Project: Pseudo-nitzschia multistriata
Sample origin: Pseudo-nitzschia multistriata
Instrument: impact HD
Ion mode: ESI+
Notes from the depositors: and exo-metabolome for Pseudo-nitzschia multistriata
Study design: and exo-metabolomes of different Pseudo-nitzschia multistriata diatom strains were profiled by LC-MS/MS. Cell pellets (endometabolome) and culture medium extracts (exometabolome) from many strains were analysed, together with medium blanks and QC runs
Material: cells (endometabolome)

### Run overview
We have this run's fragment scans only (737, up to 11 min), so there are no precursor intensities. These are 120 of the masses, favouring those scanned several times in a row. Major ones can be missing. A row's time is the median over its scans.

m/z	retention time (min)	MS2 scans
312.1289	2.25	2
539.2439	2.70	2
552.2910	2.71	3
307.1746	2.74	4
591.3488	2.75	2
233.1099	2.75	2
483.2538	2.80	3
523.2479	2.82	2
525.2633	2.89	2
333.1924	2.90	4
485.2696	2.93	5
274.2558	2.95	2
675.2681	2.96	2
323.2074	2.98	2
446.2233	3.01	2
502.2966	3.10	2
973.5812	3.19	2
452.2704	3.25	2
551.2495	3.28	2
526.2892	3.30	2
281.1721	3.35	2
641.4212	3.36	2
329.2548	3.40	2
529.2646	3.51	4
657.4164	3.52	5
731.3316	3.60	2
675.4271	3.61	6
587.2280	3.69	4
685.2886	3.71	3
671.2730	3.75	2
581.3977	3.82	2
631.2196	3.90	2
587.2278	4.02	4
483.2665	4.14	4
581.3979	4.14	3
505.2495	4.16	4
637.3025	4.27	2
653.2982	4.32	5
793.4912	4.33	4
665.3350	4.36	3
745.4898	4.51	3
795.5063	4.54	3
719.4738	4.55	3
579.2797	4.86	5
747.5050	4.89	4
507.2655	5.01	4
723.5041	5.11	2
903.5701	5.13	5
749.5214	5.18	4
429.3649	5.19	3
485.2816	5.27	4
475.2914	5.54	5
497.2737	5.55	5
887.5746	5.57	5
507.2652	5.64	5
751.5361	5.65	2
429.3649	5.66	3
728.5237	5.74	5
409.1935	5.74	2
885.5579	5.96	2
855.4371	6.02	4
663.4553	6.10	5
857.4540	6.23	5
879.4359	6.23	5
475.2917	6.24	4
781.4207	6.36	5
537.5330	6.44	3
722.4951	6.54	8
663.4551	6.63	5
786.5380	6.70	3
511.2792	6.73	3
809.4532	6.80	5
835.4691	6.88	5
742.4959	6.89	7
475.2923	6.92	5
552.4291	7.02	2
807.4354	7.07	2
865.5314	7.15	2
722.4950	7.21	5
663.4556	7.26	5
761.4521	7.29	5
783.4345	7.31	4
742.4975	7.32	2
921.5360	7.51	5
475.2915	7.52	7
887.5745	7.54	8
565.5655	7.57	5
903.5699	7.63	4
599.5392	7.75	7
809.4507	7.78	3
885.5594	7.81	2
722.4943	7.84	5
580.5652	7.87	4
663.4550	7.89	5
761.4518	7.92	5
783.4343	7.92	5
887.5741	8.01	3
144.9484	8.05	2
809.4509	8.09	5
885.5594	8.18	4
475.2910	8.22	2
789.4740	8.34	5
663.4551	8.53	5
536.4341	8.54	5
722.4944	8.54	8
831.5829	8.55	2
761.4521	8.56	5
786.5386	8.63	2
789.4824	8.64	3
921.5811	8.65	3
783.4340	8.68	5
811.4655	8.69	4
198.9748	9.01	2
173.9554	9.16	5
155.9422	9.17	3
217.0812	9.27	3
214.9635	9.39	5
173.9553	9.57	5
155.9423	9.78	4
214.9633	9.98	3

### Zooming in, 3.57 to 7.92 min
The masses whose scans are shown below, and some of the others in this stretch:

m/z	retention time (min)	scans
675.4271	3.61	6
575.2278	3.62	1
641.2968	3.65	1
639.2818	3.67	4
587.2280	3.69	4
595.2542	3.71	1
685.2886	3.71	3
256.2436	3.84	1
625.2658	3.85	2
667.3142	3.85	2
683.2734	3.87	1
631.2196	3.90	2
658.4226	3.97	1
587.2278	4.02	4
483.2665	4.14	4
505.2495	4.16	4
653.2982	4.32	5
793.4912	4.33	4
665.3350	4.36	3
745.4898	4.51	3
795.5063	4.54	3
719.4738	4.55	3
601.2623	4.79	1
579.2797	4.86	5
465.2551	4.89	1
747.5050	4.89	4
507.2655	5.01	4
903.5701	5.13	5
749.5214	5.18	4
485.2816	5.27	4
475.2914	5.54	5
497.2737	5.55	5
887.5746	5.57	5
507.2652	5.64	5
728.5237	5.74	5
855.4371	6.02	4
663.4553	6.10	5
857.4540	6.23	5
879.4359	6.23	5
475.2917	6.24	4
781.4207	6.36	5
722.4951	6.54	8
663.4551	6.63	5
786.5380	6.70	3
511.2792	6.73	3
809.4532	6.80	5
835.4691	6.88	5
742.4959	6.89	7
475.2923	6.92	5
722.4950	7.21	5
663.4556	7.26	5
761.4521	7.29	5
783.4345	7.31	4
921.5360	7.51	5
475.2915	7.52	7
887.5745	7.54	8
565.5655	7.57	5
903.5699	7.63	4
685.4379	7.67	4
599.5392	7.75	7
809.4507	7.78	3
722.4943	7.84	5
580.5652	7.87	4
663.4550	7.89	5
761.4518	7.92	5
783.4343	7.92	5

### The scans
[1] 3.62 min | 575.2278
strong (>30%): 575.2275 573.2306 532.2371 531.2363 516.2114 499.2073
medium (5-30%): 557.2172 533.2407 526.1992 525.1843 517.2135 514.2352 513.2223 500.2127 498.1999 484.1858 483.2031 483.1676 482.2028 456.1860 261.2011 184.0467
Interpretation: Neutral losses: H2O to 557.2172, CO2 to 531.2363.

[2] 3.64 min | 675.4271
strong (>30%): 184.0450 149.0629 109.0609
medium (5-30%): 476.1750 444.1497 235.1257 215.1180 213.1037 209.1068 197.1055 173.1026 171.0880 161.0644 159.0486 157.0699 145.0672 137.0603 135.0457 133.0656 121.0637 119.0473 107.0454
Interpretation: Fragments with one fitting formula: 171.0880 C6H11N4O2+, 137.0603 C8H9O2+.

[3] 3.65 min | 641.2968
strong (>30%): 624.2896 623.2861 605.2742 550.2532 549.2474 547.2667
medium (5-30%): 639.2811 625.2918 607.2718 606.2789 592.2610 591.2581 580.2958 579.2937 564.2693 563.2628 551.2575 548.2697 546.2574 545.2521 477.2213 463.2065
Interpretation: Neutral losses: H2O to 623.2861, 2 H2O to 605.2742. Tentative formulas, best first: C34H40F3N4O5+, score 0.50.

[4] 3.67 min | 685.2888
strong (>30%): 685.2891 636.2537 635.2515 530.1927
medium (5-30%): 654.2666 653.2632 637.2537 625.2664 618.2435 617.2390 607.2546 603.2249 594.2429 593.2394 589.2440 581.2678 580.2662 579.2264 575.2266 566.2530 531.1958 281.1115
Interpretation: C37H41N4O9+; most likely C37H40N4O9 as [M+H]+. No structure assigned.
Fragment ions: 530.1927 C29H28N3O7+ | 566.2530 C35H36NO6+ | 575.2266 C33H35O9+ | 579.2264 C35H33NO7+• | 580.2662 C31H38N3O8+ | 593.2394 C34H33N4O6+ (loss of C3H8O3) | 594.2429 C31H36N3O9+ (loss of C6H5N) | 603.2249 C35H31N4O6+ | 607.2546 C35H35N4O6+ (loss of C2H6O3) | 617.2390 C36H33N4O6+ | 618.2435 C33H36N3O9+ (loss of C4H5N) | 625.2664 C35H37N4O7+ (loss of C2H4O2) | 635.2515 C36H35N4O7+ | 685.2891 precursor

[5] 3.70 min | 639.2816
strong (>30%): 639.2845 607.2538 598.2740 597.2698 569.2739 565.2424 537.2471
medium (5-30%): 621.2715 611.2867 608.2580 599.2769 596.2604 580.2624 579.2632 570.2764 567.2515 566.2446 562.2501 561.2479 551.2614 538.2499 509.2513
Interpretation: C36H39N4O7+; most likely C36H38N4O7 as [M+H]+. No structure assigned. Likely class: Tetrapyrroles and derivatives. A better scan would help confirm this.
Candidates for C36H38N4O7 [M+H]+, with the chance of each: C=CC1=C(C)C(C=C2N=C(C3=c4[nH]c(=Cc5[nH]c(C=O)c(C)c5CC)c(C)c4C(=O)C3C(=O)OC)C(CCC(=O)OC)C2C)=NC1=O 14% | C=Cc1c2[nH]c(c1CO)C=C1NC(=C3c4[nH]c(c(C)c4C(=O)C3C(=O)OC)C=c3[nH]c(c(C=O)c3CC)=C2)C(CCC(=O)OC)C1C 5% | C=Cc1c2[nH]c(c1C)C=C1NC(=C3c4[nH]c(c(CO)c4C(=O)C3C(=O)OC)C=c3[nH]c(c(C=O)c3CC)=C2)C(CCC(=O)OC)C1C 3% | not listed 78%
Fragment ions: 509.2513 C28H35N3O6+• | 537.2471 C29H35N3O7+• | 561.2479 C34H33N4O4+ (loss of C2H6O3) | 569.2739 C33H37N4O5+ (loss of C3H2O2) | 597.2698 C34H37N4O6+ (loss of C2H2O) | 607.2538 C35H35N4O6+ (loss of CH4O) | 611.2867 C35H39N4O6+ (loss of CO) | 621.2715 C36H37N4O6+ (loss of H2O) | 639.2845 precursor

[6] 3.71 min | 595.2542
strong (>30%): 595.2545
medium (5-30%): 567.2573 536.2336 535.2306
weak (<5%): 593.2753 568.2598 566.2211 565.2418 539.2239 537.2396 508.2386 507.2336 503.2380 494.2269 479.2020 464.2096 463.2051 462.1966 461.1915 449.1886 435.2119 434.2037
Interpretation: Neutral losses: CO to 567.2573, C2H4O2 to 535.2306.

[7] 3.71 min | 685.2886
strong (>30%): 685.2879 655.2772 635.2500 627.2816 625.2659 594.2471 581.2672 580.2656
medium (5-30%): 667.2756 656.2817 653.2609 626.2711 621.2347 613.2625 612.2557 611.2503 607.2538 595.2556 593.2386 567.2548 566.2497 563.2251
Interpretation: C37H41N4O9+; most likely C37H40N4O9 as [M+H]+. No structure assigned.
Fragment ions: 563.2251 C30H33N3O8+• | 566.2497 C30H36N3O8+ | 580.2656 C31H38N3O8+ | 593.2386 C34H33N4O6+ (loss of C3H8O3) | 595.2556 C34H35N4O6+ (loss of C3H6O3) | 607.2538 C35H35N4O6+ (loss of C2H6O3) | 611.2503 C34H35N4O7+ (loss of C3H6O2) | 612.2557 C34H36N4O7+• | 621.2347 C35H33N4O7+ | 625.2659 C35H37N4O7+ (loss of C2H4O2) | 627.2816 C35H39N4O7+ (loss of C2H2O2) | 635.2500 C36H35N4O7+ | 653.2609 C36H37N4O8+ (loss of CH4O) | 655.2772 C36H39N4O8+ (loss of CH2O) | 667.2756 C37H39N4O8+ (loss of H2O) | 685.2879 precursor

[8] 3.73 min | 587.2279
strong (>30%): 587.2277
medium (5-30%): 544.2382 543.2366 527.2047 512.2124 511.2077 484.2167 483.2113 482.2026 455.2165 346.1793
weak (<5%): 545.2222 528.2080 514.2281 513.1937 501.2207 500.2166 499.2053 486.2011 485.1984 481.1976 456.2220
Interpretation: Neutral losses: CO2 to 543.2366, C2H4O2 to 527.2047. Tentative formulas, best first: C26H39N2O11S+, score 0.42.

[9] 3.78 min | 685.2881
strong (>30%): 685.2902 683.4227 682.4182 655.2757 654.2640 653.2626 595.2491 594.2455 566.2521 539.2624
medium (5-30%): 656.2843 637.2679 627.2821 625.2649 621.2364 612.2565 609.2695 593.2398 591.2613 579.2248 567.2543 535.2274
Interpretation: C37H41N4O9+; most likely C37H40N4O9 as [M+H]+. No structure assigned. A better scan would help confirm this.
Fragment ions: 579.2248 C33H31N4O6+ | 591.2613 C35H35N4O5+ (loss of C2H6O4) | 593.2398 C34H33N4O6+ (loss of C3H8O3) | 594.2455 C31H36N3O9+ (loss of C6H5N) | 609.2695 C35H37N4O6+ (loss of C2H4O3) | 612.2565 C34H36N4O7+• | 625.2649 C35H37N4O7+ (loss of C2H4O2) | 627.2821 C35H39N4O7+ (loss of C2H2O2) | 637.2679 C36H37N4O7+ (loss of CH4O2) | 653.2626 C36H37N4O8+ (loss of CH4O) | 655.2757 C36H39N4O8+ (loss of CH2O) | 656.2843 C36H40N4O8+• | 685.2902 precursor

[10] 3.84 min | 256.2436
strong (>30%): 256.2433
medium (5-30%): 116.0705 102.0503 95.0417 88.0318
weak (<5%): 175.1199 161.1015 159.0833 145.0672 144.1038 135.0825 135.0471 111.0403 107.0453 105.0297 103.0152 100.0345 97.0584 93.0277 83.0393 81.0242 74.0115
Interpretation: Not annotated.

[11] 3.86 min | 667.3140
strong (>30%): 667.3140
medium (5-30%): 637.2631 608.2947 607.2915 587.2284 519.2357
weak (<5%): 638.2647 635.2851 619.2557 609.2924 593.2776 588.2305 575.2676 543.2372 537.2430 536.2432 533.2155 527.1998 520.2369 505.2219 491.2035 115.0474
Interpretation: Ion formula probably C38H43N4O7+.
Fragment ions: 519.2357 C29H33N3O6+• | 533.2155 C29H31N3O7+• | 536.2432 C34H34NO5+ | 543.2372 C33H35O7+ | 587.2284 C35H31N4O5+ | 607.2915 C36H39N4O5+ (loss of C2H4O2) | 619.2557 C36H35N4O6+ | 635.2851 C37H39N4O6+ (loss of CH4O) | 667.3140 precursor

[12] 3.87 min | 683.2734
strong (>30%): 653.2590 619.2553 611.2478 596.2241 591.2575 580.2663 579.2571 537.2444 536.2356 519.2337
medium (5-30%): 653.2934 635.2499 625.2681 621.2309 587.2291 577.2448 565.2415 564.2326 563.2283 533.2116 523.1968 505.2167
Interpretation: Neutral losses: CH2O2 + H2O to 619.2553.

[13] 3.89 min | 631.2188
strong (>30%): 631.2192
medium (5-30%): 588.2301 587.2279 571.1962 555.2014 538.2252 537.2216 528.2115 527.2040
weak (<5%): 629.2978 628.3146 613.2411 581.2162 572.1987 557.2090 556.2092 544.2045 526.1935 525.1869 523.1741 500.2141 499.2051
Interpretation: C36H31N4O7+; most likely C36H30N4O7 as [M+H]+. No structure assigned.

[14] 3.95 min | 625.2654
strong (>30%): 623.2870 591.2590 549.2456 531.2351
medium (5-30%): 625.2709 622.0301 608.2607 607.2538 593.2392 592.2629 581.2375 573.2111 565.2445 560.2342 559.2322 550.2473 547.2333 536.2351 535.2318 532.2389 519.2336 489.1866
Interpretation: Ion formula probably C35H37N4O7+. A better scan would help confirm this.

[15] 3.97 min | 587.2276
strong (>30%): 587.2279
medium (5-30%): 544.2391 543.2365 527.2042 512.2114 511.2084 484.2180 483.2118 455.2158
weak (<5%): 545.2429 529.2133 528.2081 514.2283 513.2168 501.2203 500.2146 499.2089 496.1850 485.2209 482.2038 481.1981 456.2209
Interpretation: Neutral losses: CO2 to 543.2365, C2H4O2 to 527.2042. Tentative formulas, best first: C26H39N2O11S+, score 0.11.

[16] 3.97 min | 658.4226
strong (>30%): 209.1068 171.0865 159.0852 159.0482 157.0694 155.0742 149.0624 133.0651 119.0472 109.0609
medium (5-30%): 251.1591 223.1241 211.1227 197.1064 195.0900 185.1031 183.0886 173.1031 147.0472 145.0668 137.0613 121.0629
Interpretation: Fragments with one fitting formula: 173.1031 C6H13N4O2+.

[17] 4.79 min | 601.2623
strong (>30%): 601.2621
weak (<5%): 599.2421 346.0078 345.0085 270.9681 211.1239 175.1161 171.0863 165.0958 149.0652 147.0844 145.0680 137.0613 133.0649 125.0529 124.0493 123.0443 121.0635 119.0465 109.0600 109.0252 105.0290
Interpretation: Fragments with one fitting formula: 123.0443 C7H7O2+.

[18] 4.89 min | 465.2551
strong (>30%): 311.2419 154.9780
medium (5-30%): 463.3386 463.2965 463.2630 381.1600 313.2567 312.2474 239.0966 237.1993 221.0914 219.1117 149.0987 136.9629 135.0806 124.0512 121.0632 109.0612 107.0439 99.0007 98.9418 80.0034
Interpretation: Fragments with one fitting formula: 135.0806 C9H11O+.

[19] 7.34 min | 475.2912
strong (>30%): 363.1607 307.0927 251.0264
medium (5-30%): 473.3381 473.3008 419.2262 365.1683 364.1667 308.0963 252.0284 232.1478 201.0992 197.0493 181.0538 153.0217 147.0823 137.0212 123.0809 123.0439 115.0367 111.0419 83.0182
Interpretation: Fragments with one fitting formula: 123.0809 C8H11O+, 123.0439 C7H7O2+.

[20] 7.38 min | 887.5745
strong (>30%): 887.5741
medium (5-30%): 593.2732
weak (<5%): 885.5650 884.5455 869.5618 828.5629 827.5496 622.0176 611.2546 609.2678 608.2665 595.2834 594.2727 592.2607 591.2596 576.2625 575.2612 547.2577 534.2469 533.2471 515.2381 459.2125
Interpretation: Neutral losses: H2O to 869.5618, C2H4O2 to 827.5496.

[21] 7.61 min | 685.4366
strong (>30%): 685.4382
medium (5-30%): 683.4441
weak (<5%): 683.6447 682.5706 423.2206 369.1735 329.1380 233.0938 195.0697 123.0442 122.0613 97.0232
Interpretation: Ion formula probably C42H63NaO4P+. Another ion of the same compound would help confirm this.

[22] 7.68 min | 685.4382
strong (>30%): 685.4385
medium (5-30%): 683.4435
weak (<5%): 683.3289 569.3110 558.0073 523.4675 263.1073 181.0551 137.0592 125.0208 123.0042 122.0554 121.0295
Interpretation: Ion formula probably C42H63NaO4P+. Another ion of the same compound would help confirm this.

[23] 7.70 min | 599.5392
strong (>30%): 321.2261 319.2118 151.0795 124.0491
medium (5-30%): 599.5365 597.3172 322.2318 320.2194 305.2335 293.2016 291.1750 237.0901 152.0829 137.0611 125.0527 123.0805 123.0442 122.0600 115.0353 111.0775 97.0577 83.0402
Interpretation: Fragments with one fitting formula: 123.0805 C8H11O+, 123.0442 C7H7O2+, 122.0600 C7H8NO+.

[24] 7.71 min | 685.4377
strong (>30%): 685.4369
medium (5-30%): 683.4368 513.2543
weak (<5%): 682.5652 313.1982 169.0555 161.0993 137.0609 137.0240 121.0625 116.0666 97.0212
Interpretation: The ion is C42H63NaO4P+. Another ion of the same compound would help confirm this.

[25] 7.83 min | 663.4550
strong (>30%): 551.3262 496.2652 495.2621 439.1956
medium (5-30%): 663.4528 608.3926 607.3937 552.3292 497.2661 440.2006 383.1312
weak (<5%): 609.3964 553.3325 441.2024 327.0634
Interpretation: The ion is C42H64O4P+. A better scan would help confirm this.

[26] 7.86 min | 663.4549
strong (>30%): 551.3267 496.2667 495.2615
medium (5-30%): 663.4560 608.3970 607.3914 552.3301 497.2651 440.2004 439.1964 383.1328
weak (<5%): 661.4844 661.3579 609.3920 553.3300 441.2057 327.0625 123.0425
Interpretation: The ion is C42H64O4P+. A better scan would help confirm this.

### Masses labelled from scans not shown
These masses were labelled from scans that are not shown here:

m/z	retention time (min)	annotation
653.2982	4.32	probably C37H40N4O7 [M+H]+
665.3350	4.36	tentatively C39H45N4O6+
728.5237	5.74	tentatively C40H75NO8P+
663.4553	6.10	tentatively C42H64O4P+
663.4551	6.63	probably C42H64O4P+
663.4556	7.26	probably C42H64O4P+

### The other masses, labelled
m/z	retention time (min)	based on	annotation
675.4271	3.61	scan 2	unlabelled
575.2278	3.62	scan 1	unlabelled
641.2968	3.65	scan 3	unlabelled
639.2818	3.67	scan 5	probably C36H38N4O7 [M+H]+
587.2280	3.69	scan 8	unlabelled
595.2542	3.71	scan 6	unlabelled
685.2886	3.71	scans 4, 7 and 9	probably C37H40N4O9 [M+H]+
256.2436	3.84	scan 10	unlabelled
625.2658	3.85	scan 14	tentatively C35H37N4O7+
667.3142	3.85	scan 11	tentatively C38H43N4O7+
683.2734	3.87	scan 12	unlabelled
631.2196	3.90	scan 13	probably C36H30N4O7 [M+H]+
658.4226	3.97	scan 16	unlabelled
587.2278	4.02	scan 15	unlabelled
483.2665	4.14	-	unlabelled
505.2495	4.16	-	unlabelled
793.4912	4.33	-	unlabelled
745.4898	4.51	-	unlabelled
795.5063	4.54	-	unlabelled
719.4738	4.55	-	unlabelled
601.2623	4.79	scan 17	unlabelled
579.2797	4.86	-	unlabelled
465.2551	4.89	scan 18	unlabelled
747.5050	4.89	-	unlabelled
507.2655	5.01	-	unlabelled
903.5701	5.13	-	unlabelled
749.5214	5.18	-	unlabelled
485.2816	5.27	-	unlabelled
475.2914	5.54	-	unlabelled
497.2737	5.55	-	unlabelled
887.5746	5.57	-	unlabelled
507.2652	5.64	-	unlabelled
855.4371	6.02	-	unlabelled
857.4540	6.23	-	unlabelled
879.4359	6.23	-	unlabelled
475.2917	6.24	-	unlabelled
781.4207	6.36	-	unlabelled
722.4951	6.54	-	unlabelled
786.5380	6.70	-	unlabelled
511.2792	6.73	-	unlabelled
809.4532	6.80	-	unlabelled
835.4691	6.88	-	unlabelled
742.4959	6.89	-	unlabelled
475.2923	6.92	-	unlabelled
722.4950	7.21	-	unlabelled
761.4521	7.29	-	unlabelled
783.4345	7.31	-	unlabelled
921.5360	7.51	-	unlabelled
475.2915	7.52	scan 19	unlabelled
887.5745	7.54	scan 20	unlabelled
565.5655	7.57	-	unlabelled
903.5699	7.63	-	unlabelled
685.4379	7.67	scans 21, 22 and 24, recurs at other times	tentatively C42H63NaO4P+ (perhaps background, or a peak's tail)
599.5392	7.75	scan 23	unlabelled
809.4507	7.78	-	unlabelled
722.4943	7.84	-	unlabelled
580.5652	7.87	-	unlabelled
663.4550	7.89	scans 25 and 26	probably C42H64O4P+
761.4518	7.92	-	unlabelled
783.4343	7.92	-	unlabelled